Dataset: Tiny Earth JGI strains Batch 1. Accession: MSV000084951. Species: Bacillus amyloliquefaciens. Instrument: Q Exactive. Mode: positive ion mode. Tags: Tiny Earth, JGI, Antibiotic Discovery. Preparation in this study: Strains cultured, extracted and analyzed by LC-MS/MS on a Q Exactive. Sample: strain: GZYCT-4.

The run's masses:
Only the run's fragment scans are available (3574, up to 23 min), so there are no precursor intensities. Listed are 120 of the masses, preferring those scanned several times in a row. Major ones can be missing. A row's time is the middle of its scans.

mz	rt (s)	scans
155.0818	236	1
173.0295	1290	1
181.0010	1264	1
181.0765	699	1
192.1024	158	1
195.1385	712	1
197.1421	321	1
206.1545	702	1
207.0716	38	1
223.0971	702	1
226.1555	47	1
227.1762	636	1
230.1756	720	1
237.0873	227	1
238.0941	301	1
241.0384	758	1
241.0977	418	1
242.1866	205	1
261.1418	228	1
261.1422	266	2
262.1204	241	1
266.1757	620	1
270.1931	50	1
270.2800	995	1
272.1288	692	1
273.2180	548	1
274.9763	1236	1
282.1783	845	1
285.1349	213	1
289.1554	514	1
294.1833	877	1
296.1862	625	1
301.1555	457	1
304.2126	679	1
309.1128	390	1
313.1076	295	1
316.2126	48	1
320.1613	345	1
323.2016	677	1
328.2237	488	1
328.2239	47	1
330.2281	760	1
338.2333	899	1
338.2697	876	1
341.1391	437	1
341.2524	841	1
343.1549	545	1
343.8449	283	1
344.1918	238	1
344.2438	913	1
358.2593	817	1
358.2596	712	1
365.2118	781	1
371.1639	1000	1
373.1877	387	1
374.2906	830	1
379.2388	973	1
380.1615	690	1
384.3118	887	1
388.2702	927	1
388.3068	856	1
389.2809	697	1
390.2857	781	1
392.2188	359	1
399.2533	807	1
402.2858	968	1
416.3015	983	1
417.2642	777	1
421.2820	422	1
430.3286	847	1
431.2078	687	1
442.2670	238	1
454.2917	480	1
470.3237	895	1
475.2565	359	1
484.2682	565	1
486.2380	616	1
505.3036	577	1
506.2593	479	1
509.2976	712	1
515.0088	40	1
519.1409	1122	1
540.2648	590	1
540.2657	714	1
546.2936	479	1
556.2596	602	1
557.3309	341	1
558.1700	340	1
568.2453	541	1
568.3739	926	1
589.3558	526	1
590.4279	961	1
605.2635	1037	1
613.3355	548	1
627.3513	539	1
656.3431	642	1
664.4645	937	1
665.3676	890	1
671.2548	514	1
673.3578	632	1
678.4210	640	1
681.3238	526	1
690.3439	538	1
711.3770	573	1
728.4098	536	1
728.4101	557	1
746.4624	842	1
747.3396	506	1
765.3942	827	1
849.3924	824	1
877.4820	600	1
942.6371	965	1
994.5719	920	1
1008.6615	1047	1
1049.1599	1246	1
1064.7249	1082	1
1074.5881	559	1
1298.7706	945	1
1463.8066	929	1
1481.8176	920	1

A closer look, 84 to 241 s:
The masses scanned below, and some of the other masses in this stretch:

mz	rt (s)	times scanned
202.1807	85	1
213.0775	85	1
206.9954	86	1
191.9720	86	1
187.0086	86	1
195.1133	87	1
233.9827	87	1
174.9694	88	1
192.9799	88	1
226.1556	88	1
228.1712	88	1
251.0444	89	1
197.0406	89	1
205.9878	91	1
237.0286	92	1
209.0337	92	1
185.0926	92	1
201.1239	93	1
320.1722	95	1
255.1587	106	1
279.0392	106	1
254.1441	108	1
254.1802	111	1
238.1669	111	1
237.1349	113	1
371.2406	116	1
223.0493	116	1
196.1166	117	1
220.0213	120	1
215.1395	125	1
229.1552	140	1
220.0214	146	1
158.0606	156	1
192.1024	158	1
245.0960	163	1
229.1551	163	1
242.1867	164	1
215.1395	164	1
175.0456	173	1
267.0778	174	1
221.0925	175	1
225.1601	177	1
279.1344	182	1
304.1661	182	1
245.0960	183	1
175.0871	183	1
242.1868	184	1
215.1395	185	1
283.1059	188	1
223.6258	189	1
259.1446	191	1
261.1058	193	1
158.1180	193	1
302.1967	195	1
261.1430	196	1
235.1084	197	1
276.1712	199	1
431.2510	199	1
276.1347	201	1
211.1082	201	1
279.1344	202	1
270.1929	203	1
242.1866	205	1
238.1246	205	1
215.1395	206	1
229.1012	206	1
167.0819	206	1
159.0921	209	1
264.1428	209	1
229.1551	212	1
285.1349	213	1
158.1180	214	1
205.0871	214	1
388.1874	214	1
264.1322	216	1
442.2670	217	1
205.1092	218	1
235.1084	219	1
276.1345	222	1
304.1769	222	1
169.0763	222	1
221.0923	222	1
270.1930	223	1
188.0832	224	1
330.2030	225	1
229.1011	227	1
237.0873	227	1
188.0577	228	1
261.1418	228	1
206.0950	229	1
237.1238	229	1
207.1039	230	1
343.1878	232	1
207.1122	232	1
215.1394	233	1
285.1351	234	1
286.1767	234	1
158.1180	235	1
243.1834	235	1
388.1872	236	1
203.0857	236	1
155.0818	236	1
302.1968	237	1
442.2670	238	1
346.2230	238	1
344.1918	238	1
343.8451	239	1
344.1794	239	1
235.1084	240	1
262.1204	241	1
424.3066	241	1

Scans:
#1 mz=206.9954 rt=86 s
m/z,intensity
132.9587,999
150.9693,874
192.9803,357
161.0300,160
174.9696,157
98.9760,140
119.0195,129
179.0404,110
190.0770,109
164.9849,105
Losses from the precursor: CH4O to 174.9696, C2H2O to 164.9849.

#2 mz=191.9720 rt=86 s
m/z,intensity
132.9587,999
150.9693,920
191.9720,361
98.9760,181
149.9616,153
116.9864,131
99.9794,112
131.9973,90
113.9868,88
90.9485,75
Reads as inorganic or metal-containing ion. Confidence 0.80.

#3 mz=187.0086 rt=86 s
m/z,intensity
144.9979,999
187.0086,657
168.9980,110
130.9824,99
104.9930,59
Reads as inorganic or metal-containing ion. A better scan would help confirm this. Confidence 0.78.

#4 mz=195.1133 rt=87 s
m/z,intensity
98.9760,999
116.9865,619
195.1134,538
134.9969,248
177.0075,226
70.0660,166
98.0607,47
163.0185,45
Best ion formula, uncertain: C10H15N2O2+. Some main peaks are unassigned, so the spectrum may be mixed.

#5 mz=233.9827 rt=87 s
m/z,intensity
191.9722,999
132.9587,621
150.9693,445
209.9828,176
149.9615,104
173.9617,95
Reads as inorganic or metal-containing ion. Confidence 0.80.

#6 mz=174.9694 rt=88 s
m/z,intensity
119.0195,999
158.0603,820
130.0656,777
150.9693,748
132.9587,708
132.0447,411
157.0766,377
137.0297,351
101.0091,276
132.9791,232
Reads as inorganic or metal-containing ion. A better scan would help confirm this. Confidence 0.78.

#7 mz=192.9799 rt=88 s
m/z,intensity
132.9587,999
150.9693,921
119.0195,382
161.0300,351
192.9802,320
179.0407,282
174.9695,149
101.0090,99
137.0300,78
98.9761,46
Reads as iron adduct ion (FeC4H9O5+). Confidence 0.91.

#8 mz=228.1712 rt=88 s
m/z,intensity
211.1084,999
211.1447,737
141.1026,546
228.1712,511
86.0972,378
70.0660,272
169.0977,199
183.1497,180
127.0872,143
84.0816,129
Composition C11H22N3O2+; not identified further. Confidence 0.94.
Assigned peaks:
m/z 70.0660 C4H8N+
m/z 84.0816 C5H10N+
m/z 86.0972 C5H12N+
m/z 127.0872 C6H11N2O+
m/z 141.1026 C7H13N2O+ (C4H9NO lost)
m/z 169.0977 C8H13N2O2+ (C3H9N lost)
m/z 183.1497 C10H19N2O+ (CH3NO lost)
m/z 211.1447 C11H19N2O2+ (NH3 lost)
m/z 228.1712 C11H22N3O2+ (precursor)

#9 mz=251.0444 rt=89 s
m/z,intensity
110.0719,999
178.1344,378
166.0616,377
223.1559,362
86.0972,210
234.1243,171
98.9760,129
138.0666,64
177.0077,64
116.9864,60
By mass alone: 110.0719 C5H8N3+, 86.0972 C5H12N+.

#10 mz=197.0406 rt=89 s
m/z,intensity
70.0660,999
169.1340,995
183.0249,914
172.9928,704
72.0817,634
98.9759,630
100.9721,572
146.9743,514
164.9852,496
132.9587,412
Reads as inorganic or metal-containing ion. A better scan would help confirm this. Confidence 0.78.

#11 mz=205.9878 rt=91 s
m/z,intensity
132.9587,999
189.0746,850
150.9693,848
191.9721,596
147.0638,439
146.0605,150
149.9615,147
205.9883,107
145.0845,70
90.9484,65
Reads as iron adduct ion (FeC5H10O5+). Confidence 0.94.

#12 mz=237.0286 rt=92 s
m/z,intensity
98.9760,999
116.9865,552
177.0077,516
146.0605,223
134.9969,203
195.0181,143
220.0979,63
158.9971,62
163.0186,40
Reads as calcium adduct ion (CaC7H12NO4Na+). Confidence 0.77.

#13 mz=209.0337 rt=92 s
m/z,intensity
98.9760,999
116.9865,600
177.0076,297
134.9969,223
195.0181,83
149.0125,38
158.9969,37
Reads as calcium adduct ion (CaC5H13O6+). Confidence 0.86.

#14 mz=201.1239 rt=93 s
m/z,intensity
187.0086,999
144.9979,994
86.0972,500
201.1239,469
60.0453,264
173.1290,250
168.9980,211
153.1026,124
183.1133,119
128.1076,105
Best ion formula, uncertain: C9H17N2O3+. This spectrum alone may not be enough to confirm it. Some main peaks are unassigned, so the spectrum may be mixed.

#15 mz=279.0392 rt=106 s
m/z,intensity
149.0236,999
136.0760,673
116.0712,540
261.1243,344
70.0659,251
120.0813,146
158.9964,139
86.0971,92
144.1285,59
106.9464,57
By mass alone: 116.0712 C5H10NO2+.

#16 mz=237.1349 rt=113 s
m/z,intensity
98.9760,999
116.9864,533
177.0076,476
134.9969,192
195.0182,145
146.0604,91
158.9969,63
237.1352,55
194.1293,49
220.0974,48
Best ion formula, uncertain: C11H17N4O2+. This ion alone may not settle the call. Some main peaks are unassigned, so the spectrum may be mixed.

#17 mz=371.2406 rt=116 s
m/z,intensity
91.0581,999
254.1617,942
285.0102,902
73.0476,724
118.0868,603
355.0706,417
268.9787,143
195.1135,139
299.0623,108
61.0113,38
Reads as siloxane background ion. Confidence 0.95.

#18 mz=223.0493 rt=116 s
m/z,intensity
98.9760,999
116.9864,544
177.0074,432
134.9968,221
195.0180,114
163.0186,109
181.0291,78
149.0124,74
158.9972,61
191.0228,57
Reads as calcium adduct ion (CaC6H15O6+). Confidence 0.97.

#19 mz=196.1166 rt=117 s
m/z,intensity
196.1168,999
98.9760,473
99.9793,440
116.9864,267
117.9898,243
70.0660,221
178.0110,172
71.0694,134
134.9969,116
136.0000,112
Best ion formula, uncertain: C10H15N2O2+. The selected precursor is its M+1 isotope peak.

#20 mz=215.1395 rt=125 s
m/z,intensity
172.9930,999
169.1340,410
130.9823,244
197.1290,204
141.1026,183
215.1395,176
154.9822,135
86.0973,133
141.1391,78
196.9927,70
Ion C10H19N2O3+, likely [M+H]+ of C10H18N2O3; structure open. Some main peaks are unassigned, so the spectrum may be mixed.

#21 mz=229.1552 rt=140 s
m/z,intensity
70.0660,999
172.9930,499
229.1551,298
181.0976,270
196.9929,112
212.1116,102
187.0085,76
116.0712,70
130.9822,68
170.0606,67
Ion C11H21N2O3+, likely [M+H]+ of C11H20N2O3; structure open. Confidence 0.93. Likely class: Carboxylic acids and derivatives.
Assigned peaks:
m/z 70.0660 C4H8N+
m/z 116.0712 C5H10NO2+
m/z 181.0976 C9H13N2O2+
m/z 229.1551 C11H21N2O3+ (precursor)

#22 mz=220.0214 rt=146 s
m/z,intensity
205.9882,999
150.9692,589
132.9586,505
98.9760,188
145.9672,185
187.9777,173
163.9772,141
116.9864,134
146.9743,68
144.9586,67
Reads as inorganic or metal-containing ion. Confidence 0.80.

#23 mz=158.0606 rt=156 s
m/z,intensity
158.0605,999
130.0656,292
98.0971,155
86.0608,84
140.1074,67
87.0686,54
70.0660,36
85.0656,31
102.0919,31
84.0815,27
Best ion formula, uncertain: C10H8NO+.

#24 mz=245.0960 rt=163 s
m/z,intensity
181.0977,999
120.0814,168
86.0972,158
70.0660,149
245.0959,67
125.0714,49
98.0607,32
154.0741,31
Ion C10H17N2O3S+, likely [M+H]+ of C10H16N2O3S; structure open. Confidence 0.95. Likely class: Carboxylic acids and derivatives.
Assigned peaks:
m/z 70.0660 C4H8N+
m/z 86.0972 C5H12N+
m/z 120.0814 C8H10N+
m/z 125.0714 C6H9N2O+
m/z 181.0977 C9H13N2O2+ (CH4OS lost)
m/z 245.0959 C10H17N2O3S+ (precursor)
Structure candidates for C10H16N2O3S [M+H]+, most likely first:
Cyclo(L-Pro-OMet), C[S+]([O-])CCC1NC(=O)C2CCCN2C1=O (0.34)
not listed (0.66)

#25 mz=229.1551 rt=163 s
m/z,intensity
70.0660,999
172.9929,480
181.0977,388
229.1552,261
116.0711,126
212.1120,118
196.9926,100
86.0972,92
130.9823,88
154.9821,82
Ion C11H21N2O3+, likely [M+H]+ of C11H20N2O3; structure open. Confidence 0.78. Likely class: Carboxylic acids and derivatives.
Assigned peaks:
m/z 70.0660 C4H8N+
m/z 86.0972 C5H12N+
m/z 116.0711 C5H10NO2+
m/z 181.0977 C9H13N2O2+
m/z 229.1552 C11H21N2O3+ (precursor)

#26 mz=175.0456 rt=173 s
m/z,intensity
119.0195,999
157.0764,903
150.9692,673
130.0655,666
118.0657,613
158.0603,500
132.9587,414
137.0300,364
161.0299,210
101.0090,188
Reads as inorganic or metal-containing ion. A better scan would help confirm this. Confidence 0.78.

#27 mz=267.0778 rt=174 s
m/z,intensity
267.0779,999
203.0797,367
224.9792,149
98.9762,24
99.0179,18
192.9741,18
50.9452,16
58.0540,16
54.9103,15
Ion C10H16N2NaO3S+, likely [M+Na]+ of C10H16N2O3S; structure open. Confidence 0.93. Likely class: Carboxylic acids and derivatives. This ion alone may not settle the call.
Assigned peaks:
m/z 203.0797 C9H12N2NaO2+ (CH4OS lost)
m/z 267.0779 C10H16N2NaO3S+ (precursor)

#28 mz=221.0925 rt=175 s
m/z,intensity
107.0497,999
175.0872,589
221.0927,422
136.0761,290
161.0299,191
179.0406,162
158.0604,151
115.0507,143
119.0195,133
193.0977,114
Ion C11H13N2O3+, likely [M+H]+ of C11H12N2O3; structure open. Confidence 0.86.
Assigned peaks:
m/z 107.0497 C7H7O+
m/z 115.0507 C4H7N2O2+
m/z 136.0761 C8H10NO+ (C3H3NO2 lost)
m/z 158.0604 C10H8NO+ (CH5NO2 lost)
m/z 175.0872 C10H11N2O+ (CH2O2 lost)
m/z 193.0977 C10H13N2O2+ (CO lost)
m/z 221.0927 C11H13N2O3+ (precursor)

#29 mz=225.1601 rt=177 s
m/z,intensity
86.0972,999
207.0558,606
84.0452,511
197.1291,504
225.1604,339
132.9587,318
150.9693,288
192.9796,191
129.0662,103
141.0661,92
Composition C12H21N2O2+; not identified further. Confidence 0.96.
Assigned peaks:
m/z 84.0452 C4H6NO+
m/z 86.0972 C5H12N+
m/z 129.0662 C5H9N2O2+ (C7H12 lost)
m/z 141.0661 C6H9N2O2+ (C6H12 lost)
m/z 197.1291 C10H17N2O2+ (C2H4 lost)
m/z 225.1604 C12H21N2O2+ (precursor)

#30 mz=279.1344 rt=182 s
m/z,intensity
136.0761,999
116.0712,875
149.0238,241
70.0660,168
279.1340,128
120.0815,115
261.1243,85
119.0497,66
C14H18N2O4, seen as [M+H]+. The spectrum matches tyrosyl-proline, NC(Cc1ccc(O)cc1)C(=O)N1CCCC1C(=O)O (MSI level 2). Belongs to Organic acids and derivatives > Carboxylic acids and derivatives.
Assigned peaks:
m/z 70.0660 C4H8N+ pyrrolinium (proline/pyrrolidine immonium)
m/z 116.0712 C5H10NO2+
m/z 119.0497 C8H7O+
m/z 136.0761 C8H10NO+ tyrosine immonium
m/z 149.0238 C8H5O3+
m/z 279.1340 C14H19N2O4+ (precursor)

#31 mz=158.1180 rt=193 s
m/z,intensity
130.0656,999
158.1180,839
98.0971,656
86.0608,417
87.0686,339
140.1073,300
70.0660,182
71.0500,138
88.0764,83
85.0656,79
Ion C8H16NO2+, likely [M+H]+ of C8H15NO2; structure open. Confidence 0.72.
Assigned peaks:
m/z 70.0660 C4H8N+ (C4H8O2 lost)
m/z 71.0500 C4H7O+ (C4H9NO lost)
m/z 85.0656 C5H9O+ (C3H7NO lost)
m/z 86.0608 C4H8NO+ (C4H8O lost)
m/z 88.0764 C4H10NO+ (C4H6O lost)
m/z 98.0971 C6H12N+ (C2H4O2 lost)
m/z 140.1073 C8H14NO+ (H2O lost)
m/z 158.1180 C8H16NO2+ (precursor)

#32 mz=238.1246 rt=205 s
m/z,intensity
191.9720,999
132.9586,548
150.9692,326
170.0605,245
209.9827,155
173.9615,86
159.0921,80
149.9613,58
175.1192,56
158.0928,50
Unknown.

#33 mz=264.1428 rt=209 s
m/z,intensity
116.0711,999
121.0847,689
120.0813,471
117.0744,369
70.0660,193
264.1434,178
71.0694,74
By mass alone: 120.0813 C8H10N+, 116.0711 C5H10NO2+.

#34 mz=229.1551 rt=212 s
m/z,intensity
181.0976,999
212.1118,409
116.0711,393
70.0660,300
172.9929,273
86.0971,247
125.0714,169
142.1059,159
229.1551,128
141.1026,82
Best ion formula, uncertain: C11H21N2O3+. Confidence 0.81. Likely class: Carboxylic acids and derivatives. Possibly formed in the source.
Assigned peaks:
m/z 70.0660 C4H8N+
m/z 86.0971 C5H12N+
m/z 116.0711 C5H10NO2+
m/z 125.0714 C6H9N2O+
m/z 141.1026 C7H13N2O+ (C4H8O2 lost)
m/z 181.0976 C9H13N2O2+
m/z 229.1551 C11H21N2O3+ (precursor)

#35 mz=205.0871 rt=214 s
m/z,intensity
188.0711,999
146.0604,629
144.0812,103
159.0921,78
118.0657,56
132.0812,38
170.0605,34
By mass alone: 144.0812 C10H10N+.

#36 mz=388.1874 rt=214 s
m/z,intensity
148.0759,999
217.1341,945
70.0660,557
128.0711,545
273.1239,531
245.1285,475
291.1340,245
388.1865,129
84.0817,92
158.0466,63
Best ion formula, uncertain: C20H26N3O5+. Confidence 0.79. Likely class: Carboxylic acids and derivatives.
Assigned peaks:
m/z 70.0660 C4H8N+
m/z 84.0817 C5H10N+
m/z 128.0711 C6H10NO2+
m/z 148.0759 C9H10NO+
m/z 217.1341 C13H17N2O+
m/z 245.1285 C14H17N2O2+
m/z 273.1239 C15H17N2O3+
m/z 388.1865 C20H26N3O5+ (precursor)

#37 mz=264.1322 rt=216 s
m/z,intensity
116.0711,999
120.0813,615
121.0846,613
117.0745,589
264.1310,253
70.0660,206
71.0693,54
Ion C11H19N3NaO3+, likely [M+Na]+ of C11H19N3O3; structure open. This ion alone may not settle the call. Confidence 0.72.
Assigned peaks:
m/z 70.0660 C4H8N+
m/z 116.0711 C5H10NO2+
m/z 120.0813 C8H10N+
m/z 264.1310 C11H19N3NaO3+ (precursor)

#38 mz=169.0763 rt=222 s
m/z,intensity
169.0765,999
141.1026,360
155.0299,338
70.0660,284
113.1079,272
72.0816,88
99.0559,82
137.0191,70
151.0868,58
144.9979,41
Best ion formula, uncertain: C11H9N2+. This spectrum alone may not be enough to confirm it.

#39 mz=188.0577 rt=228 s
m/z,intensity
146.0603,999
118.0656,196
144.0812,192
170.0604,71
By mass alone: 146.0603 C9H8NO+, 118.0656 C8H8N+.

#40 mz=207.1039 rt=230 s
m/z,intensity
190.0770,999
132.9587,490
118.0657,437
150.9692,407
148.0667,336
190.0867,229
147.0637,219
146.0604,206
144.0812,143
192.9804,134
Losses from the precursor: NH3 to 190.0770. By mass alone: 144.0812 C10H10N+.

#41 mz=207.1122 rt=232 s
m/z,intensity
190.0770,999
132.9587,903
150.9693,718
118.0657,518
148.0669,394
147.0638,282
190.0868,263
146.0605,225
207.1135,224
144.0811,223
Losses from the precursor: NH3 to 190.0868. By mass alone: 144.0811 C10H10N+, 118.0657 C8H8N+.

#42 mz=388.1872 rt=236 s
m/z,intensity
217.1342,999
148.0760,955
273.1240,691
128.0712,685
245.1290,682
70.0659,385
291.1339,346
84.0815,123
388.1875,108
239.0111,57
Best ion formula, uncertain: C20H26N3O5+. Confidence 0.79. Likely class: Carboxylic acids and derivatives.
Assigned peaks:
m/z 70.0659 C4H8N+
m/z 84.0815 C5H10N+
m/z 128.0712 C6H10NO2+
m/z 148.0760 C9H10NO+
m/z 217.1342 C13H17N2O+
m/z 245.1290 C14H17N2O2+
m/z 273.1240 C15H17N2O3+
m/z 388.1875 C20H26N3O5+ (precursor)

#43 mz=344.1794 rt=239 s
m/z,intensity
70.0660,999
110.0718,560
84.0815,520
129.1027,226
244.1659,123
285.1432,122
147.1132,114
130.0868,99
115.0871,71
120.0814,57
By mass alone: 147.1132 C6H15N2O2+, 130.0868 C6H12NO2+, 129.1027 C6H13N2O+, 120.0814 C8H10N+, 115.0871 C5H11N2O+, 110.0718 C5H8N3+, 84.0815 C5H10N+.

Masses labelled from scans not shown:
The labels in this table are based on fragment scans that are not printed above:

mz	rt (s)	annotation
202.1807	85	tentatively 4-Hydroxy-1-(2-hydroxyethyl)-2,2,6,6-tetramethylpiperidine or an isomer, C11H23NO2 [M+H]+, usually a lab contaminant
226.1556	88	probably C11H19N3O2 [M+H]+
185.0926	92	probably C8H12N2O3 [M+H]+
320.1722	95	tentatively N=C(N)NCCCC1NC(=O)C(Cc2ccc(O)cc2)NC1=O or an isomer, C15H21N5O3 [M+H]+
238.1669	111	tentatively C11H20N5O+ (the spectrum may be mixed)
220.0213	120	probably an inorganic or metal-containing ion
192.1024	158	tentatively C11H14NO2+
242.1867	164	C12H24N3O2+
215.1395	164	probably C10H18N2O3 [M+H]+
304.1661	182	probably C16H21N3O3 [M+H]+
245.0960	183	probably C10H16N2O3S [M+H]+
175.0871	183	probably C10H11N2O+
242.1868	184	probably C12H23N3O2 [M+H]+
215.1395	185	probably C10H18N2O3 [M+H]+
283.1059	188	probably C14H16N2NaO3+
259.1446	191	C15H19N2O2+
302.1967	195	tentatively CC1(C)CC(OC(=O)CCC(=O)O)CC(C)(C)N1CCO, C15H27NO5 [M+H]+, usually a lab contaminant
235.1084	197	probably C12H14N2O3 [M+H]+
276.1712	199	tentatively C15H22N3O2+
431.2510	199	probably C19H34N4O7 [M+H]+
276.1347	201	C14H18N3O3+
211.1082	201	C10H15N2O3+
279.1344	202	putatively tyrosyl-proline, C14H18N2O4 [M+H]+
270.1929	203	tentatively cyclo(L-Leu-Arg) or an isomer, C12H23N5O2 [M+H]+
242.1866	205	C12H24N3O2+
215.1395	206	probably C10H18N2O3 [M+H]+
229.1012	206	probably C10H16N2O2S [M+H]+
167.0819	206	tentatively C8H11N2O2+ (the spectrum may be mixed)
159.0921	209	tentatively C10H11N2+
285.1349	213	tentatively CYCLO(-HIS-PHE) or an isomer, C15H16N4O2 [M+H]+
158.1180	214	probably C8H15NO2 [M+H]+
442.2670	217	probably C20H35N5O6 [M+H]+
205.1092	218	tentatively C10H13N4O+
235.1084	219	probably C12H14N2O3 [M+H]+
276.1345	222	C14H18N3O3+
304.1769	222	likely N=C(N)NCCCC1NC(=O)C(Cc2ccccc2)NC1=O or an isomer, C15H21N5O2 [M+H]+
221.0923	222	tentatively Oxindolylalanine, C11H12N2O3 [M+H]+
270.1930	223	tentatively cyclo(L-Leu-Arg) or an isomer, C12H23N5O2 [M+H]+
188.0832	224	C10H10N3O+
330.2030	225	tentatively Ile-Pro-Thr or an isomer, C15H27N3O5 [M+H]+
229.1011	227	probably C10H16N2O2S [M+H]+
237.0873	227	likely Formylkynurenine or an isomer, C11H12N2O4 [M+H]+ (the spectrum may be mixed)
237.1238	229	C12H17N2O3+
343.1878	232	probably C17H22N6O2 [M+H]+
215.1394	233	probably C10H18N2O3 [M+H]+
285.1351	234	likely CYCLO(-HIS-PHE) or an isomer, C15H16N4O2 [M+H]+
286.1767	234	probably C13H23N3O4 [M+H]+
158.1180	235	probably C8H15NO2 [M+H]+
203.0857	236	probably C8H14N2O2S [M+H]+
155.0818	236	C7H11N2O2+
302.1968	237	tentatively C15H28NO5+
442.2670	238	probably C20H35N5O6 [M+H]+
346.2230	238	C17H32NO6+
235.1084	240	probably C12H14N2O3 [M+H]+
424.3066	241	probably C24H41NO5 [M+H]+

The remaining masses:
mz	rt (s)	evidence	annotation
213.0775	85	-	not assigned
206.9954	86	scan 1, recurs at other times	not assigned (perhaps background, or a peak's tail)
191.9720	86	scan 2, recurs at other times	probably an inorganic or metal-containing ion (perhaps background, or a peak's tail)
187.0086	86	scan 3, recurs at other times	probably an inorganic or metal-containing ion (perhaps background, or a peak's tail)
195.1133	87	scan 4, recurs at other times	tentatively C10H15N2O2+ (the spectrum may be mixed) (perhaps background, or a peak's tail)
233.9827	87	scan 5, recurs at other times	probably an inorganic or metal-containing ion (perhaps background, or a peak's tail)
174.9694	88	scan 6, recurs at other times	probably an inorganic or metal-containing ion (perhaps background, or a peak's tail)
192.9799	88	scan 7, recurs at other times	probably an iron adduct ion (perhaps background, or a peak's tail)
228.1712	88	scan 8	C11H22N3O2+
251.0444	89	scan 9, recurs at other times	not assigned (perhaps background, or a peak's tail)
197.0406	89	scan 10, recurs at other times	probably an inorganic or metal-containing ion (perhaps background, or a peak's tail)
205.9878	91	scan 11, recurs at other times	probably an iron adduct ion (perhaps background, or a peak's tail)
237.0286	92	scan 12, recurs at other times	probably a calcium adduct ion (perhaps background, or a peak's tail)
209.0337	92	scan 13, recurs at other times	probably a calcium adduct ion (perhaps background, or a peak's tail)
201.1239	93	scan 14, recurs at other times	tentatively C9H17N2O3+ (the spectrum may be mixed) (perhaps background, or a peak's tail)
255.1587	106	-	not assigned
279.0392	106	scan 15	not assigned
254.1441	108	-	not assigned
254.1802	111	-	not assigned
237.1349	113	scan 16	tentatively C11H17N4O2+ (the spectrum may be mixed)
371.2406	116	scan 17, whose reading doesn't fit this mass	not assigned
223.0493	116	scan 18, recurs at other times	probably a calcium adduct ion (perhaps background, or a peak's tail)
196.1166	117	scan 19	perhaps an isotope peak of C10H15N2O2+
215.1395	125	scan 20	probably C10H18N2O3 [M+H]+ (the spectrum may be mixed)
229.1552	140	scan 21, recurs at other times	probably C11H20N2O3 [M+H]+ (perhaps background, or a peak's tail)
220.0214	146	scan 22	probably an inorganic or metal-containing ion
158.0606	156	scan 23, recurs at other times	tentatively C10H8NO+ (perhaps background, or a peak's tail)
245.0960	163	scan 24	probably C10H16N2O3S [M+H]+
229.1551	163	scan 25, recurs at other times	probably C11H20N2O3 [M+H]+ (perhaps background, or a peak's tail)
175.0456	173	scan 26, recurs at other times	probably an inorganic or metal-containing ion (perhaps background, or a peak's tail)
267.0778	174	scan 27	probably C10H16N2O3S [M+Na]+
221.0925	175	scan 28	probably C11H12N2O3 [M+H]+
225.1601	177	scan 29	C12H21N2O2+
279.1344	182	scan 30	putatively tyrosyl-proline, C14H18N2O4 [M+H]+
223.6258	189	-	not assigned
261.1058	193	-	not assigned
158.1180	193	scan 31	probably C8H15NO2 [M+H]+
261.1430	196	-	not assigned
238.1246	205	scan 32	not assigned
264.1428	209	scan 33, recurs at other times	not assigned (perhaps background, or a peak's tail)
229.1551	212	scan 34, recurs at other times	tentatively C11H21N2O3+ (perhaps background, or a peak's tail)
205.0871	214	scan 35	not assigned
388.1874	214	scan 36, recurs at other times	tentatively C20H26N3O5+ (perhaps background, or a peak's tail)
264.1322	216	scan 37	probably C11H19N3O3 [M+Na]+
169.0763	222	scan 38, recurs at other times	tentatively C11H9N2+ (perhaps background, or a peak's tail)
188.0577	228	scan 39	not assigned
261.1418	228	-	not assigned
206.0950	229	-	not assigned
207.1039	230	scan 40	not assigned
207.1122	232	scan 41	not assigned
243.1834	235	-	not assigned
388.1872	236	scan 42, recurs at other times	tentatively C20H26N3O5+ (perhaps background, or a peak's tail)
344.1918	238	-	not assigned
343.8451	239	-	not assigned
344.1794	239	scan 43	not assigned
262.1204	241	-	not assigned